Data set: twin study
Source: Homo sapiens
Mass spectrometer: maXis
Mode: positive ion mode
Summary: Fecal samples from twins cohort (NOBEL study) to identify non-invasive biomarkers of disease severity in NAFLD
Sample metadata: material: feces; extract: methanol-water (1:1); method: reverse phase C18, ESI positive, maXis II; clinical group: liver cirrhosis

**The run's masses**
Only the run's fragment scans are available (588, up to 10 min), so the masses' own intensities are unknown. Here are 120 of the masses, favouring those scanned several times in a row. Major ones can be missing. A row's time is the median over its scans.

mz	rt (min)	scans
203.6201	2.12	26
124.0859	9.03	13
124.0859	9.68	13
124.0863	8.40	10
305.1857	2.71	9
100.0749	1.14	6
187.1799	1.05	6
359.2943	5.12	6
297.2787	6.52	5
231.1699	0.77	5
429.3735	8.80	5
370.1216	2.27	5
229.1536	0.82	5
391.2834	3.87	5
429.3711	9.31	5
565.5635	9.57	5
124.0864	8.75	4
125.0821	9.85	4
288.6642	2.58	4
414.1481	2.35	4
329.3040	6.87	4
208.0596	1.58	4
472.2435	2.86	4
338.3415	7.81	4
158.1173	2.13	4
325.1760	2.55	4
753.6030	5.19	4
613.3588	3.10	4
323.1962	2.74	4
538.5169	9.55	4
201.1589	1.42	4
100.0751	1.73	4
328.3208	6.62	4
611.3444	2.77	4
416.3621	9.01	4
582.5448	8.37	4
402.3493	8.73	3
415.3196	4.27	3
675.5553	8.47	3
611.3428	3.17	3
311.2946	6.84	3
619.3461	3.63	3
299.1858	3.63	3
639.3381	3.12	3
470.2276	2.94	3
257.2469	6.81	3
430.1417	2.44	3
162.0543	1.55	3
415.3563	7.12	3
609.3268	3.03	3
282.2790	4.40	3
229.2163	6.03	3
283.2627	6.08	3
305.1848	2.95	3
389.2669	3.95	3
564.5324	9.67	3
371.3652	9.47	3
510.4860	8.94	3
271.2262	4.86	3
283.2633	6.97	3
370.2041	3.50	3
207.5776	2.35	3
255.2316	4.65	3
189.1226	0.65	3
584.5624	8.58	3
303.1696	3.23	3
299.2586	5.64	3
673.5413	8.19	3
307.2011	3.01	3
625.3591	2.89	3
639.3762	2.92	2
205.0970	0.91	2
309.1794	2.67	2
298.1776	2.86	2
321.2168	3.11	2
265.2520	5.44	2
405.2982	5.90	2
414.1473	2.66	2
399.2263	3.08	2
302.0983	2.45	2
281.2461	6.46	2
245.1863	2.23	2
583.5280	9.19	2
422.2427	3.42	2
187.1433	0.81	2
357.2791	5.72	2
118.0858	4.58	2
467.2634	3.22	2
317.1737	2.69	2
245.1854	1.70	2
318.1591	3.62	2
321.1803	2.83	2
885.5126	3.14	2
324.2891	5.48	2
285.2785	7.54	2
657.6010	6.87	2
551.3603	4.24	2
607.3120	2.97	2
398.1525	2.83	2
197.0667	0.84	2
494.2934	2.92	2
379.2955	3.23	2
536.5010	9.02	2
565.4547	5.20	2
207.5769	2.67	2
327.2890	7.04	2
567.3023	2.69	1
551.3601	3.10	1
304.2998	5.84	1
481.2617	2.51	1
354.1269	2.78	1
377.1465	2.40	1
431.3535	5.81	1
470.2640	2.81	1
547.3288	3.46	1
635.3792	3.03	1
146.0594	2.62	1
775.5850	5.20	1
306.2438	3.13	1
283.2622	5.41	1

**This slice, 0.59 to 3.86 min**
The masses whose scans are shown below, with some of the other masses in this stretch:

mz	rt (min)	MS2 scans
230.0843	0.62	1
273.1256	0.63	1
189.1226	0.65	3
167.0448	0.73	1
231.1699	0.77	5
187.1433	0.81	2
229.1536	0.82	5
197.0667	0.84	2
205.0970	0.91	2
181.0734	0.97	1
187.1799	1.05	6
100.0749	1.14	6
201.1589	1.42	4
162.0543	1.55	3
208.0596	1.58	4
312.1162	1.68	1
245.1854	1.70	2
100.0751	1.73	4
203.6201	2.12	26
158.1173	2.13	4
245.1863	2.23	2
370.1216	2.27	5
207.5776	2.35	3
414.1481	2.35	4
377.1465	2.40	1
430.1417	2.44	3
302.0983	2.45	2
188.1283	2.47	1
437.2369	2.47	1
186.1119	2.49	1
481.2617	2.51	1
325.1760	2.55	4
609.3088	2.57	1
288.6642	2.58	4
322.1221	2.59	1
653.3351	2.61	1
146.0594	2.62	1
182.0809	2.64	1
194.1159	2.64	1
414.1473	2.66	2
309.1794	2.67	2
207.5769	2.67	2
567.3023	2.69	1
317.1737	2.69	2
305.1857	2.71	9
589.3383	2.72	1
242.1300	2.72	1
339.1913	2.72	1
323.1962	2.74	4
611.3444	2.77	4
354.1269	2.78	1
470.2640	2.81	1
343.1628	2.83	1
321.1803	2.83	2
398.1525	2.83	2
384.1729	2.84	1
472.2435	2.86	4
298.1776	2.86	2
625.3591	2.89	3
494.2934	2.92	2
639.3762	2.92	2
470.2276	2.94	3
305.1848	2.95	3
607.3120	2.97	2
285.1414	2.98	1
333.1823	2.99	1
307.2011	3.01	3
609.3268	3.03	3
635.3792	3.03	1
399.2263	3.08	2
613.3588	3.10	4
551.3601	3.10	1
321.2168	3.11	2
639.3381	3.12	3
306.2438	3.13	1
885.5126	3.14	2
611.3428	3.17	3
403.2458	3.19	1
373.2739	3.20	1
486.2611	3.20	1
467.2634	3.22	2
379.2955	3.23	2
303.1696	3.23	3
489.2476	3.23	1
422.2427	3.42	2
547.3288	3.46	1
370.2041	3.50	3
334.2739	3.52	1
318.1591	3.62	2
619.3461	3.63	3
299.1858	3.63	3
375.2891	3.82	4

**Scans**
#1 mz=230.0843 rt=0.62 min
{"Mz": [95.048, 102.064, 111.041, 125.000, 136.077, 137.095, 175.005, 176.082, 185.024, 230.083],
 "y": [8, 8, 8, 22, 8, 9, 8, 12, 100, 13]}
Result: Tentative composition C10H16NO3S+. This spectrum alone may not be enough to confirm it. Some main peaks are unassigned, so the spectrum may be mixed.

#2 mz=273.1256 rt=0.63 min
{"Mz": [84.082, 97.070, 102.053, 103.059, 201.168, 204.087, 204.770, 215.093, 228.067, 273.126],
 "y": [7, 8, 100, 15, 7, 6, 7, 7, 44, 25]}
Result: Tentative composition C12H21N2O3S+. This scan alone may not settle the call. Some main peaks are unassigned, so the spectrum may be mixed.

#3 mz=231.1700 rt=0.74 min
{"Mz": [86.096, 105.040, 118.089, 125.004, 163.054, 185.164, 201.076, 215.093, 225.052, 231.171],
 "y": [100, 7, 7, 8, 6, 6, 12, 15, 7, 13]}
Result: Ion C11H23N2O3+, likely [M+H]+ of C11H22N2O3; structure open.
Peak formulas, by exact mass:
  m/z 231.171 C11H23N2O3+ precursor
  m/z 185.164 C10H21N2O+ (CH2O2 lost)
  m/z 86.096 C5H12N+ (C6H11NO3 lost)

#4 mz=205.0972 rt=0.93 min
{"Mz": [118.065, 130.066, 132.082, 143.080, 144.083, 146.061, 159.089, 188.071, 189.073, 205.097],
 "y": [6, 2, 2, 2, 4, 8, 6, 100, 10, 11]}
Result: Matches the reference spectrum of Tryptophan. Formula C11H12N2O2, ion [M+H]+, structure NC(Cc1c[nH]c2ccccc12)C(=O)O. Could also be O=C(O)CNCc1c[nH]c2ccccc12.
Peak formulas, by exact mass:
  m/z 205.097 C11H13N2O2+ precursor
  m/z 188.071 C11H10NO2+ (NH3 lost)
  m/z 118.065 C8H8N+ (C3H5NO2 lost)

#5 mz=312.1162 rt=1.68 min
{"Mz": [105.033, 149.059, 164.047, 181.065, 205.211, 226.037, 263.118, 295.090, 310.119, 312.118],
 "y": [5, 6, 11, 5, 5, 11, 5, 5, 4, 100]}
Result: Mass differences fit NH3 to 295.090. No confident formula. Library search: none.

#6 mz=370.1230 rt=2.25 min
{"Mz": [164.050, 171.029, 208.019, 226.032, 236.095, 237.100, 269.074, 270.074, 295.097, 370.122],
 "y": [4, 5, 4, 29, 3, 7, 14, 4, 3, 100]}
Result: Ion C19H20N3O3S+, likely [M+H]+ of C19H19N3O3S; structure open. Likely class: Benzothiazepines.
Peak formulas, by exact mass:
  m/z 370.122 C19H20N3O3S+ precursor
  m/z 269.074 C15H13N2OS+ (C4H7NO2 lost)
  m/z 237.100 C15H13N2O+ (C4H7NO2S lost)
  m/z 236.095 C15H12N2O+•
  m/z 226.032 C13H8NOS+ (C6H12N2O2 lost)
  m/z 208.019 C10H8O3S+•
Candidates for C19H19N3O3S [M+H]+, with the chance of each:
  O=C(O)CN1CCN(C2=Nc3ccc(O)cc3Sc3ccccc32)CC1 (in silico), p=0.20
  none of these, p=0.80

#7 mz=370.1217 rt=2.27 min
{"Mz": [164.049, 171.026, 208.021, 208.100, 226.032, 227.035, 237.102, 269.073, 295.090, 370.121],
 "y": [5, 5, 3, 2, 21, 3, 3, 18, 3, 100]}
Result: Ion C19H20N3O3S+, likely [M+H]+ of C19H19N3O3S; structure open. Likely class: Benzothiazepines.
Peak formulas, by exact mass:
  m/z 370.121 C19H20N3O3S+ precursor
  m/z 295.090 C17H15N2OS+ (C2H5NO2 lost)
  m/z 269.073 C15H13N2OS+ (C4H7NO2 lost)
  m/z 237.102 C15H13N2O+ (C4H7NO2S lost)
  m/z 226.032 C13H8NOS+ (C6H12N2O2 lost)
  m/z 171.026 C11H7S+ (C8H13N3O3 lost)
Candidates for C19H19N3O3S [M+H]+, with the chance of each:
  O=C(O)CN1CCN(C2=Nc3ccc(O)cc3Sc3ccccc32)CC1 (in silico), p=0.20
  none of these, p=0.80

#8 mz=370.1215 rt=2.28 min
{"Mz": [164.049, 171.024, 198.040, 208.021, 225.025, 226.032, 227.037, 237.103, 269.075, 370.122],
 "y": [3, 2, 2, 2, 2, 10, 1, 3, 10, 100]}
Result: Ion C19H20N3O3S+, likely [M+H]+ of C19H19N3O3S; structure open.
Peak formulas, by exact mass:
  m/z 370.122 C19H20N3O3S+ precursor
  m/z 269.075 C15H13N2OS+ (C4H7NO2 lost)
  m/z 226.032 C13H8NOS+ (C6H12N2O2 lost)
  m/z 225.025 C13H7NOS+•
  m/z 198.040 C11H6N2O2+•
Candidates for C19H19N3O3S [M+H]+, with the chance of each:
  O=C(O)CN1CCN(C2=Nc3ccc(O)cc3Sc3ccccc32)CC1 (in silico), p=0.20
  none of these, p=0.80

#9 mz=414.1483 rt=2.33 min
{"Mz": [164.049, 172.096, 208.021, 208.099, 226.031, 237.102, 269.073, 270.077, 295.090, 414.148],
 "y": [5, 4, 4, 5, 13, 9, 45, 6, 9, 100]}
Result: Ion C21H24N3O4S+, likely [M+H]+ of C21H23N3O4S; structure open.
Peak formulas, by exact mass:
  m/z 414.148 C21H24N3O4S+ precursor
  m/z 295.090 C17H15N2OS+ (C4H9NO3 lost)
  m/z 269.073 C15H13N2OS+ (C6H11NO3 lost)
  m/z 237.102 C15H13N2O+ (C6H11NO3S lost)
  m/z 226.031 C13H8NOS+ (C8H16N2O3 lost)
  m/z 172.096 C8H14NO3+
Candidates for C21H23N3O4S [M+H]+, with the chance of each:
  O=C(O)COCCN1CCN(C2=Nc3ccc(O)cc3Sc3ccccc32)CC1 (in silico), p=0.17
  none of these, p=0.83

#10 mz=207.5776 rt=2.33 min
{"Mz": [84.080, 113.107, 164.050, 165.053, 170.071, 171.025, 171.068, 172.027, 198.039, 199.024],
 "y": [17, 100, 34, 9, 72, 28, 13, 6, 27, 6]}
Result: No confident formula. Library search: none.

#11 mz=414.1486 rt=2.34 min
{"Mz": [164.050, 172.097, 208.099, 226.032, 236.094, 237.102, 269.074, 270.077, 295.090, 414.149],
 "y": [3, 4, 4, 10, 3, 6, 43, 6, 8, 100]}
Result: Ion C21H24N3O4S+, likely [M+H]+ of C21H23N3O4S; structure open. Likely class: Benzothiazepines.
Peak formulas, by exact mass:
  m/z 414.149 C21H24N3O4S+ precursor
  m/z 295.090 C17H15N2OS+ (C4H9NO3 lost)
  m/z 269.074 C15H13N2OS+ (C6H11NO3 lost)
  m/z 237.102 C15H13N2O+ (C6H11NO3S lost)
  m/z 236.094 C9H18NO4S+ (C12H6N2 lost)
  m/z 226.032 C13H8NOS+ (C8H16N2O3 lost)
  m/z 172.097 C8H14NO3+
Candidates for C21H23N3O4S [M+H]+, with the chance of each:
  O=C(O)COCCN1CCN(C2=Nc3ccc(O)cc3Sc3ccccc32)CC1 (in silico), p=0.17
  none of these, p=0.83

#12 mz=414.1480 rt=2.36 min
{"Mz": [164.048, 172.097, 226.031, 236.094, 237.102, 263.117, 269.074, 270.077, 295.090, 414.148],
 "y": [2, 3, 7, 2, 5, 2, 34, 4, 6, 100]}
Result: Ion C21H24N3O4S+, likely [M+H]+ of C21H23N3O4S; structure open.
Peak formulas, by exact mass:
  m/z 414.148 C21H24N3O4S+ precursor
  m/z 295.090 C17H15N2OS+ (C4H9NO3 lost)
  m/z 269.074 C15H13N2OS+ (C6H11NO3 lost)
  m/z 263.117 C17H15N2O+ (C4H9NO3S lost)
  m/z 237.102 C15H13N2O+ (C6H11NO3S lost)
  m/z 236.094 C9H18NO4S+ (C12H6N2 lost)
  m/z 226.031 C13H8NOS+ (C8H16N2O3 lost)
  m/z 172.097 C8H14NO3+
Candidates for C21H23N3O4S [M+H]+, with the chance of each:
  O=C(O)COCCN1CCN(C2=Nc3ccc(O)cc3Sc3ccccc32)CC1 (in silico), p=0.17
  none of these, p=0.83

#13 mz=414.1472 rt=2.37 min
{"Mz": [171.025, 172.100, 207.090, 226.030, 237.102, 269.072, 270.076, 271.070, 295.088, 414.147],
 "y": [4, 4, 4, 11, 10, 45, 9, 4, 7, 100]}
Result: Ion C21H24N3O4S+, likely [M+H]+ of C21H23N3O4S; structure open. Likely class: Benzothiazepines.
Peak formulas, by exact mass:
  m/z 414.147 C21H24N3O4S+ precursor
  m/z 295.088 C17H15N2OS+ (C4H9NO3 lost)
  m/z 271.070 C14H11N2O4+ (C7H13NS lost)
  m/z 237.102 C15H13N2O+ (C6H11NO3S lost)
  m/z 226.030 C13H8NOS+ (C8H16N2O3 lost)
  m/z 207.090 C14H11N2+
  m/z 171.025 C11H7S+
Candidates for C21H23N3O4S [M+H]+, with the chance of each:
  O=C(O)COCCN1CCN(C2=Nc3ccc(O)cc3Sc3ccccc32)CC1 (in silico), p=0.17
  none of these, p=0.83

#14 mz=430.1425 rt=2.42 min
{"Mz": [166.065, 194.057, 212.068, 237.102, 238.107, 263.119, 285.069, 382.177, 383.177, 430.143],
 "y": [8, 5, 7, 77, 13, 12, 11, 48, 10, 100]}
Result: Ion C21H24N3O5S+, likely [M+H]+ of C21H23N3O5S; structure open. Likely class: Benzothiazepines.
Peak formulas, by exact mass:
  m/z 430.143 C21H24N3O5S+ precursor
  m/z 382.177 C21H24N3O4+ (OS lost)
  m/z 285.069 C15H13N2O2S+ (C6H11NO3 lost)
  m/z 263.119 C14H19N2OS+ (C7H5NO4 lost)
  m/z 237.102 C15H13N2O+ (C6H11NO4S lost)
Candidates for C21H23N3O5S [M+H]+, with the chance of each:
  O=C(O)COCCN1CCN(C2=Nc3ccc(O)cc3S(=O)c3ccccc32)CC1 (in silico), p=0.20
  none of these, p=0.80

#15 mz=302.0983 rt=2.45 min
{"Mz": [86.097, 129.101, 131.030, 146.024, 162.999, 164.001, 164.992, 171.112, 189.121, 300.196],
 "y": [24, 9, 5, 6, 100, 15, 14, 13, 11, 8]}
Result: Small ions: 86.097 C5H12N+. Commonly read as 86.097 (leucine or isoleucine immonium), though other structures fit. Ranked ion formulas (unconfirmed): C11H16N3O7+, score 0.21. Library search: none.

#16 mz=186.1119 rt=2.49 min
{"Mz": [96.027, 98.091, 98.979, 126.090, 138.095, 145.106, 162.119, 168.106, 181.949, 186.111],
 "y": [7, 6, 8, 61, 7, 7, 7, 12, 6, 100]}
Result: Ion C9H16NO3+, likely [M+H]+ of C9H15NO3; structure open.
Peak formulas, by exact mass:
  m/z 186.111 C9H16NO3+ precursor
  m/z 126.090 C7H12NO+ (C2H4O2 lost)

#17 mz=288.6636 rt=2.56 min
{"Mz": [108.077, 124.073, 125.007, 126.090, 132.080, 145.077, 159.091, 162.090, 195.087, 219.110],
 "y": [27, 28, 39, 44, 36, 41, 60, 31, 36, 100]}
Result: No confident formula. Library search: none.

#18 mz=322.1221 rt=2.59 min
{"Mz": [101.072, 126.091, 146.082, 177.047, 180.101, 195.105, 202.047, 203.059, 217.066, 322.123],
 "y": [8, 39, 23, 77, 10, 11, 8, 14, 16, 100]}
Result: Small ions: 101.072 C4H9N2O+. No confident formula. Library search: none.

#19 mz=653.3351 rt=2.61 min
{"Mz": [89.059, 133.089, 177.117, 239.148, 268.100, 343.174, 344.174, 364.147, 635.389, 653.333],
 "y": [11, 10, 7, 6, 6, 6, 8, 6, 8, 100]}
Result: Tentative composition C28H54NaO15+. Another ion of the same compound would help confirm this.

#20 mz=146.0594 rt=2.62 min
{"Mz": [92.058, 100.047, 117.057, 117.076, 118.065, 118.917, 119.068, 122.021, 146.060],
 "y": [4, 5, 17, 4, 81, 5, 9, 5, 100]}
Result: Ion formula C9H8NO+; adduct and structure open. This scan alone may not settle the call.
Peak formulas, by exact mass:
  m/z 146.060 C9H8NO+ precursor
  m/z 118.065 C8H8N+ (CO lost)
  m/z 117.057 C8H7N+•

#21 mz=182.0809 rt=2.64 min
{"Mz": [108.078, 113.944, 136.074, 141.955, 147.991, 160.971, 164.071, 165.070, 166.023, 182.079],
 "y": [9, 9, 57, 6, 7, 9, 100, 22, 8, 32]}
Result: Ion C9H12NO3+, likely [M+H]+ of C9H11NO3; structure open. This scan alone may not settle the call.
Peak formulas, by exact mass:
  m/z 182.079 C9H12NO3+ precursor
  m/z 164.071 C9H10NO2+ (H2O lost)

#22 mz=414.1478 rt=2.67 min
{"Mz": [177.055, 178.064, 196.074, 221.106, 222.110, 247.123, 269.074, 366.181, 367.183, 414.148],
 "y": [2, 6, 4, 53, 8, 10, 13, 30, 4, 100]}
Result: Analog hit: Quetiapine Sulfoxide | [O-][S+]1c2ccccc2N=C(N2CCN(CCOCCO)CC2)c2ccccc21 | [M+H]+ | delta +13.9793 | +O -H2. Ion C21H24N3O4S+, neutral C21H23N3O4S. Most simply CH2 oxidized to a carbonyl, position undetermined. Treat the relationship as a lead only.
Peak formulas, by exact mass:
  m/z 414.148 C21H24N3O4S+ precursor
  m/z 366.181 C21H24N3O3+ (OS lost)
  m/z 269.074 C15H13N2OS+ (C6H11NO3 lost)
  m/z 247.123 C17H15N2+ (C4H9NO4S lost)
  m/z 221.106 C15H13N2+ (C6H11NO4S lost)

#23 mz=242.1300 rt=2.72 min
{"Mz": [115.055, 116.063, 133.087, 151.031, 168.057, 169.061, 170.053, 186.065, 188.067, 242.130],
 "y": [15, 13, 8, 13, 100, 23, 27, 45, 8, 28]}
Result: Ion formula C13H21ClNO+; adduct and structure open. This scan alone may not settle the call.

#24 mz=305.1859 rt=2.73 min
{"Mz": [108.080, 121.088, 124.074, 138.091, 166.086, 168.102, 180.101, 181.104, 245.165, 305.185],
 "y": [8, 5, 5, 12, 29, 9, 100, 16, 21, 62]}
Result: Ion formula C17H25N2O3+; adduct and structure open.
Peak formulas, by exact mass:
  m/z 305.185 C17H25N2O3+ precursor
  m/z 245.165 C15H21N2O+ (C2H4O2 lost)
  m/z 180.101 C10H14NO2+ (C7H11NO lost)
  m/z 168.102 C9H14NO2+ (C8H11NO lost)
  m/z 166.086 C9H12NO2+ (C8H13NO lost)
  m/z 138.091 C8H12NO+ (C9H13NO2 lost)
  m/z 108.080 C7H10N+ (C10H15NO3 lost)

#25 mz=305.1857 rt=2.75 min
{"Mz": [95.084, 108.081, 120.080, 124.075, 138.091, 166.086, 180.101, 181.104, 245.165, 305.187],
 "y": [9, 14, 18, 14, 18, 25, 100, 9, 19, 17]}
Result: Ion formula C17H25N2O3+; adduct and structure open.
Peak formulas, by exact mass:
  m/z 305.187 C17H25N2O3+ precursor
  m/z 245.165 C15H21N2O+ (C2H4O2 lost)
  m/z 180.101 C10H14NO2+ (C7H11NO lost)
  m/z 166.086 C9H12NO2+ (C8H13NO lost)
  m/z 138.091 C8H12NO+ (C9H13NO2 lost)
  m/z 124.075 C7H10NO+ (C10H15NO2 lost)
  m/z 120.080 C8H10N+ (C9H15NO3 lost)
  m/z 108.081 C7H10N+ (C10H15NO3 lost)

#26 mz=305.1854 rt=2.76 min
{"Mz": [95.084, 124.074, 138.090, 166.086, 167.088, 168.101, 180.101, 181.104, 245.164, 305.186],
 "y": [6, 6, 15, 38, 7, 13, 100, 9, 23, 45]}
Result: Ion formula C17H25N2O3+; adduct and structure open.
Peak formulas, by exact mass:
  m/z 305.186 C17H25N2O3+ precursor
  m/z 245.164 C15H21N2O+ (C2H4O2 lost)
  m/z 180.101 C10H14NO2+ (C7H11NO lost)
  m/z 168.101 C9H14NO2+ (C8H11NO lost)
  m/z 166.086 C9H12NO2+ (C8H13NO lost)
  m/z 138.090 C8H12NO+ (C9H13NO2 lost)
  m/z 124.074 C7H10NO+ (C10H15NO2 lost)
  m/z 95.084 C7H11+

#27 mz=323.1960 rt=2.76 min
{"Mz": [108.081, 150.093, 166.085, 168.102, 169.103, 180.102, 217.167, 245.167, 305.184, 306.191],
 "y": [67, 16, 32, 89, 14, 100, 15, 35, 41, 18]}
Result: Tentative composition C17H27N2O4+.
Peak formulas, by exact mass:
  m/z 306.191 C17H26N2O3+•
  m/z 305.184 C17H25N2O3+ (H2O lost)
  m/z 180.102 C10H14NO2+ (C7H13NO2 lost)
  m/z 168.102 C9H14NO2+ (C8H13NO2 lost)
  m/z 166.085 C9H12NO2+ (C8H15NO2 lost)
  m/z 108.081 C7H10N+

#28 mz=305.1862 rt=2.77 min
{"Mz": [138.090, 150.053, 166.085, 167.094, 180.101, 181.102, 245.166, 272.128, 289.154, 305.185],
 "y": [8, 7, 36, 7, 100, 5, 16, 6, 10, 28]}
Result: Ion formula C17H25N2O3+; adduct and structure open.
Peak formulas, by exact mass:
  m/z 305.185 C17H25N2O3+ precursor
  m/z 289.154 C16H21N2O3+ (CH4 lost)
  m/z 180.101 C10H14NO2+ (C7H11NO lost)
  m/z 166.085 C9H12NO2+ (C8H13NO lost)

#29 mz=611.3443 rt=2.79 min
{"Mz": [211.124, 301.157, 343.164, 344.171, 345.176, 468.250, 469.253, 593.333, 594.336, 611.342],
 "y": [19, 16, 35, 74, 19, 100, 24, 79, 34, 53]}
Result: Ion C33H47N4O7+, likely [M+H]+ of C33H46N4O7; structure open. Likely class: Tetrapyrroles and derivatives.
Peak formulas, by exact mass:
  m/z 611.342 C33H47N4O7+ precursor
  m/z 593.333 C33H45N4O6+ (H2O lost)
  m/z 343.164 C19H23N2O4+
  m/z 301.157 C22H21O+
Candidates for C33H46N4O7 [M+H]+, with the chance of each:
  CCC1C(C=C2NC(Cc3[nH]c(CC4NC(=O)C(C(C)O)=C4C)c(C)c3CCC(=O)O)=C(CCC(=O)O)C2C)NC(=O)C1C, p=0.06
  CC=C1C(O)NC(Cc2[nH]c(C=c3[nH]c(=C(O)C4NC(=O)C(C)C4CC)c(C)c3CCC(=O)O)c(CCC(=O)O)c2C)C1C, p=0.06
  none of these, p=0.88

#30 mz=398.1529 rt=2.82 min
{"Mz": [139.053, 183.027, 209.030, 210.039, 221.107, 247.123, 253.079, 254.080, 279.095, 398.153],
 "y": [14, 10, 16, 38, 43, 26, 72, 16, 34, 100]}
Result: Ion C21H24N3O3S+, likely [M+H]+ of C21H23N3O3S; structure open. Likely class: Benzothiazepines.
Peak formulas, by exact mass:
  m/z 398.153 C21H24N3O3S+ precursor
  m/z 279.095 C17H15N2S+ (C4H9NO3 lost)
  m/z 253.079 C15H13N2S+ (C6H11NO3 lost)
  m/z 247.123 C17H15N2+ (C4H9NO3S lost)
  m/z 221.107 C15H13N2+ (C6H11NO3S lost)
Candidates for C21H23N3O3S [M+H]+, with the chance of each:
  O=C(O)COCCN1CCN(C2=Nc3ccccc3Sc3ccccc32)CC1, p=0.45
  O=COCOCCN1CCN(C2=Nc3ccccc3Sc3ccccc32)CC1, p=0.05
  CC(O)(CN1CCN(C2=Nc3ccccc3Sc3ccccc32)CC1)C(=O)O (in silico), p=0.04
  none of these, p=0.46

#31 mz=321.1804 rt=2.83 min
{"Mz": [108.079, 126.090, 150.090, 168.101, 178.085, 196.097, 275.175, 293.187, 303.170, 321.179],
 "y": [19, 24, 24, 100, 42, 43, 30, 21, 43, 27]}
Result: Ion C17H25N2O4+, likely [M+H]+ of C17H24N2O4; structure open.
Peak formulas, by exact mass:
  m/z 303.170 C17H23N2O3+ (H2O lost)
  m/z 275.175 C16H23N2O2+ (CH2O2 lost)
  m/z 196.097 C10H14NO3+ (C7H11NO lost)
  m/z 178.085 C10H12NO2+ (C7H13NO2 lost)
  m/z 168.101 C9H14NO2+ (C8H11NO2 lost)
  m/z 126.090 C7H12NO+ (C10H13NO3 lost)
  m/z 108.079 C7H10N+

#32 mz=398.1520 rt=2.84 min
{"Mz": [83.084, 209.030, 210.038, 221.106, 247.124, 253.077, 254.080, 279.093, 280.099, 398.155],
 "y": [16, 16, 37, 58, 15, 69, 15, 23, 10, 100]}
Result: No confident formula. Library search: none.

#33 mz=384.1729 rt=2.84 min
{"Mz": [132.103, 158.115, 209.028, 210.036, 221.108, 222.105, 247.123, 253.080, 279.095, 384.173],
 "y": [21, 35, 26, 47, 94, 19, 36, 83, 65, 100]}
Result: Likely Quetiapine, OCCOCCN1CCN(C2=Nc3ccccc3Sc3ccccc32)CC1 (C21H25N3O2S, [M+H]+). Likely class: Benzothiazepines.
Peak formulas, by exact mass:
  m/z 384.173 C21H26N3O2S+ precursor
  m/z 279.095 C17H15N2S+ (C4H11NO2 lost)
  m/z 247.123 C17H15N2+ (C4H11NO2S lost)
  m/z 222.105 C11H16N3S+ (C10H10O2 lost)
  m/z 210.036 C13H8NS+ (C8H18N2O2 lost)
  m/z 209.028 C13H7NS+•
Candidates for C21H25N3O2S [M+H]+, with the chance of each:
  Quetiapine, OCCOCCN1CCN(C2=Nc3ccccc3Sc3ccccc32)CC1, p=0.82
  none of these, p=0.18

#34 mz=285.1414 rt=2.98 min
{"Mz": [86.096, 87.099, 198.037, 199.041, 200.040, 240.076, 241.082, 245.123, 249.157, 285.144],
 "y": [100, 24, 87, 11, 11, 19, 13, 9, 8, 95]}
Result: Small ions: 86.096 C5H12N+. Commonly read as 86.096 (leucine or isoleucine immonium), though other structures fit. Ranked ion formulas (unconfirmed): C17H21N2S+, score 0.40. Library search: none.

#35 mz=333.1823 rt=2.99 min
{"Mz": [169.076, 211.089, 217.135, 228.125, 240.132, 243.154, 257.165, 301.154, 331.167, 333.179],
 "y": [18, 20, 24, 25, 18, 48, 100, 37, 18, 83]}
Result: Tentative composition C18H25N2O4+. This scan alone may not settle the call.

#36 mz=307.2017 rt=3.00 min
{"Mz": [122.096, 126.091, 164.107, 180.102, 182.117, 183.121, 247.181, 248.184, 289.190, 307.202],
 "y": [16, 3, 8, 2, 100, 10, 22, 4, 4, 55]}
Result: Tentative composition C17H27N2O3+.
Peak formulas, by exact mass:
  m/z 307.202 C17H27N2O3+ precursor
  m/z 289.190 C17H25N2O2+ (H2O lost)
  m/z 247.181 C15H23N2O+ (C2H4O2 lost)
  m/z 182.117 C10H16NO2+ (C7H11NO lost)
  m/z 164.107 C10H14NO+ (C7H13NO2 lost)
  m/z 122.096 C8H12N+ (C9H15NO3 lost)

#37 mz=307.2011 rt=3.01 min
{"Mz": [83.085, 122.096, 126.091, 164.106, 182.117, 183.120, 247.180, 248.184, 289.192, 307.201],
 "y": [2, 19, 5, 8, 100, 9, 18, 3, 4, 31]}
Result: Tentative composition C17H27N2O3+.
Peak formulas, by exact mass:
  m/z 307.201 C17H27N2O3+ precursor
  m/z 247.180 C15H23N2O+ (C2H4O2 lost)
  m/z 182.117 C10H16NO2+ (C7H11NO lost)
  m/z 164.106 C10H14NO+ (C7H13NO2 lost)
  m/z 126.091 C7H12NO+ (C10H15NO2 lost)
  m/z 122.096 C8H12N+ (C9H15NO3 lost)

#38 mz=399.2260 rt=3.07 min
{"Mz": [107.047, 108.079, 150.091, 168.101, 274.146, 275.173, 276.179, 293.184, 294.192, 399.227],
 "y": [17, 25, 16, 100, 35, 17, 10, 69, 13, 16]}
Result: Ion C23H31N2O4+, likely [M+H]+ of C23H30N2O4; structure open.
Peak formulas, by exact mass:
  m/z 399.227 C23H31N2O4+ precursor
  m/z 294.192 C16H26N2O3+•
  m/z 293.184 C16H25N2O3+ (C7H6O lost)
  m/z 275.173 C16H23N2O2+ (C7H8O2 lost)
  m/z 168.101 C9H14NO2+
  m/z 150.091 C9H12NO+
  m/z 108.079 C7H10N+

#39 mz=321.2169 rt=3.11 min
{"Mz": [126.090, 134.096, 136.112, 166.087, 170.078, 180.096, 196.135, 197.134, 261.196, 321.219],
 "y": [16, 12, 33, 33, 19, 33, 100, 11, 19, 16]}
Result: Tentative composition C18H29N2O3+. Some main peaks are unassigned, so the spectrum may be mixed.

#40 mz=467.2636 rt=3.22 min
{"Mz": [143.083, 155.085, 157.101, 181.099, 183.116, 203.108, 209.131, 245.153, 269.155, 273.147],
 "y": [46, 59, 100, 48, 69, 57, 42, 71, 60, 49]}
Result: Ion C25H39O8+, likely [M+H]+ of C25H38O8; structure open.
Peak formulas, by exact mass:
  m/z 273.147 C17H21O3+ (C8H18O5 lost)
  m/z 245.153 C16H21O2+
  m/z 209.131 C16H17+
  m/z 183.116 C14H15+
  m/z 157.101 C12H13+
  m/z 155.085 C12H11+

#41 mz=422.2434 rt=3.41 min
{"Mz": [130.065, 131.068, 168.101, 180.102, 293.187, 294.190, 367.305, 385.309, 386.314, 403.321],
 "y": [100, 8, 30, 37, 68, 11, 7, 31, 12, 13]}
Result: Ion C25H32N3O3+, likely [M+H]+ of C25H31N3O3; structure open.
Peak formulas, by exact mass:
  m/z 293.187 C16H25N2O3+ (C9H7N lost)
  m/z 180.102 C10H14NO2+
  m/z 168.101 C9H14NO2+
  m/z 130.065 C9H8N+

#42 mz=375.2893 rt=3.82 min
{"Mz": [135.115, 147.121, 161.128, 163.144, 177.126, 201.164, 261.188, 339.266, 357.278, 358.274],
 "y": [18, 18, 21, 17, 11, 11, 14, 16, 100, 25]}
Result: Ion formula C24H39O3+; adduct and structure open. Likely class: Steroids and steroid derivatives.
Peak formulas, by exact mass:
  m/z 357.278 C24H37O2+ (H2O lost)
  m/z 339.266 C24H35O+ (2 H2O lost)
  m/z 201.164 C15H21+ (C9H18O3 lost)
  m/z 177.126 C12H17O+ (C12H22O2 lost)

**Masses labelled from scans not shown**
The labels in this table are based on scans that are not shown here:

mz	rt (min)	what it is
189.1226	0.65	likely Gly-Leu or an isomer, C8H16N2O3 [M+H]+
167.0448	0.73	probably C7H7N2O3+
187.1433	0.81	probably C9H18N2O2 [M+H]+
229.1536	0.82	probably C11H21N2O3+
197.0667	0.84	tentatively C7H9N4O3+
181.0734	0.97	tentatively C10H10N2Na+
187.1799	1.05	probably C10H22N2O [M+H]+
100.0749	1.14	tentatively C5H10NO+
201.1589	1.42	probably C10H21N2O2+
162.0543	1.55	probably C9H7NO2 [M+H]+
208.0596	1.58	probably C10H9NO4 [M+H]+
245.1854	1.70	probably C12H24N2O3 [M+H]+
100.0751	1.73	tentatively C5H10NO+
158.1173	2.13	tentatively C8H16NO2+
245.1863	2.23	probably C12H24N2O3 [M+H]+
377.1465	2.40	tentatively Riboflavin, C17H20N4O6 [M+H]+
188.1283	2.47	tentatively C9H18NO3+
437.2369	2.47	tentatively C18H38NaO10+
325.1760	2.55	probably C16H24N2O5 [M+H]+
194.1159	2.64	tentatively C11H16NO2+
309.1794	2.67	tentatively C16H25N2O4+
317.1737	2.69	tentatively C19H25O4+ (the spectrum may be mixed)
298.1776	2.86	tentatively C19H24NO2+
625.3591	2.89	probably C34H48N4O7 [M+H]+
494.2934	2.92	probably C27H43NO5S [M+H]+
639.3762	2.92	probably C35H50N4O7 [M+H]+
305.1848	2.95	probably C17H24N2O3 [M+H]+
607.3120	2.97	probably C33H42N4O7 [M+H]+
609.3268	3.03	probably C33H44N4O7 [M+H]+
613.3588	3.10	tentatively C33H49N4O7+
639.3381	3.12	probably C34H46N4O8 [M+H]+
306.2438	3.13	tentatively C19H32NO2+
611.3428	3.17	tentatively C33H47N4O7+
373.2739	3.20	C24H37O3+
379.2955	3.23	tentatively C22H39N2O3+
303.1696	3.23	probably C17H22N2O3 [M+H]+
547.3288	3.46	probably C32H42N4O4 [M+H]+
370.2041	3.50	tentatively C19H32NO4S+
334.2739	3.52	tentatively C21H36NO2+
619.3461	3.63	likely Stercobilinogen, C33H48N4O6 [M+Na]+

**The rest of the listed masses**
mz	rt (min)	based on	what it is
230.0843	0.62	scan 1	tentatively C10H16NO3S+ (the spectrum may be mixed)
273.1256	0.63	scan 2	tentatively C12H21N2O3S+ (the spectrum may be mixed)
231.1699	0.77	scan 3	probably C11H22N2O3 [M+H]+
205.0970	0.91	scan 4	putatively Tryptophan or an isomer, C11H12N2O2 [M+H]+
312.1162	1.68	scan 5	no label
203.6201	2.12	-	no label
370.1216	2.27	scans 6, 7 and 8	probably C19H19N3O3S [M+H]+
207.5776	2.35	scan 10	no label
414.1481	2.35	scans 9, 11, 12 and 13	probably C21H23N3O4S [M+H]+
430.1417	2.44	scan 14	probably C21H23N3O5S [M+H]+
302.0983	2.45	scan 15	no label
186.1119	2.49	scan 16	probably C9H15NO3 [M+H]+
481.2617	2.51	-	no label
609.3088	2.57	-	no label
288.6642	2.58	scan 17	no label
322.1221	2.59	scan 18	no label
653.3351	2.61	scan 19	tentatively C28H54NaO15+
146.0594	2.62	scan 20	probably C9H8NO+
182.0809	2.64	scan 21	probably C9H11NO3 [M+H]+
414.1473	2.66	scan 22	probably C21H23N3O4S [M+H]+
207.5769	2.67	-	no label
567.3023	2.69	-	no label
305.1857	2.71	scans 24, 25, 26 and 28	C17H25N2O3+
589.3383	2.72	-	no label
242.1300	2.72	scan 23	probably C13H21ClNO+
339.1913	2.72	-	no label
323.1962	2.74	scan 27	tentatively C17H27N2O4+
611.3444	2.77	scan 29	probably C33H46N4O7 [M+H]+
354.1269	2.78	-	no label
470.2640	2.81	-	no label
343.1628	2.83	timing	probably [M+Na]+ of the molecule that gives 321.1803 (C17H24N2O4)
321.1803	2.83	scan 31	probably C17H24N2O4 [M+H]+
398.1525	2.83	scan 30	probably C21H23N3O3S [M+H]+
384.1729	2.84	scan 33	likely Quetiapine, C21H25N3O2S [M+H]+
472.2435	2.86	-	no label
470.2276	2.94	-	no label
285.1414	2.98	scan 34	no label
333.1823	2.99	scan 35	tentatively C18H25N2O4+
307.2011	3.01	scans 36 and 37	tentatively C17H27N2O3+
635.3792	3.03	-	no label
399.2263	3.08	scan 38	probably C23H30N2O4 [M+H]+
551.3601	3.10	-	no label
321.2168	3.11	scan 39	tentatively C18H29N2O3+ (the spectrum may be mixed)
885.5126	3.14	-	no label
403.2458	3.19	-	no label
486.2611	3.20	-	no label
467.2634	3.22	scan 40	probably C25H38O8 [M+H]+
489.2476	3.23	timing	probably [M+Na]+ of the molecule that gives 467.2634 (C25H38O8)
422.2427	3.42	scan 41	probably C25H31N3O3 [M+H]+
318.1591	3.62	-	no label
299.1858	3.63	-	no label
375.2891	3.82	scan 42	C24H39O3+

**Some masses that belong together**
- At 2.83 min, 2 masses probably come from one molecule, C17H24N2O4: 321.1803 [M+H]+ and 343.1628 [M+Na]+.
- At 3.22 min, 2 masses probably come from one molecule, C25H38O8: 467.2634 [M+H]+ and 489.2476 [M+Na]+.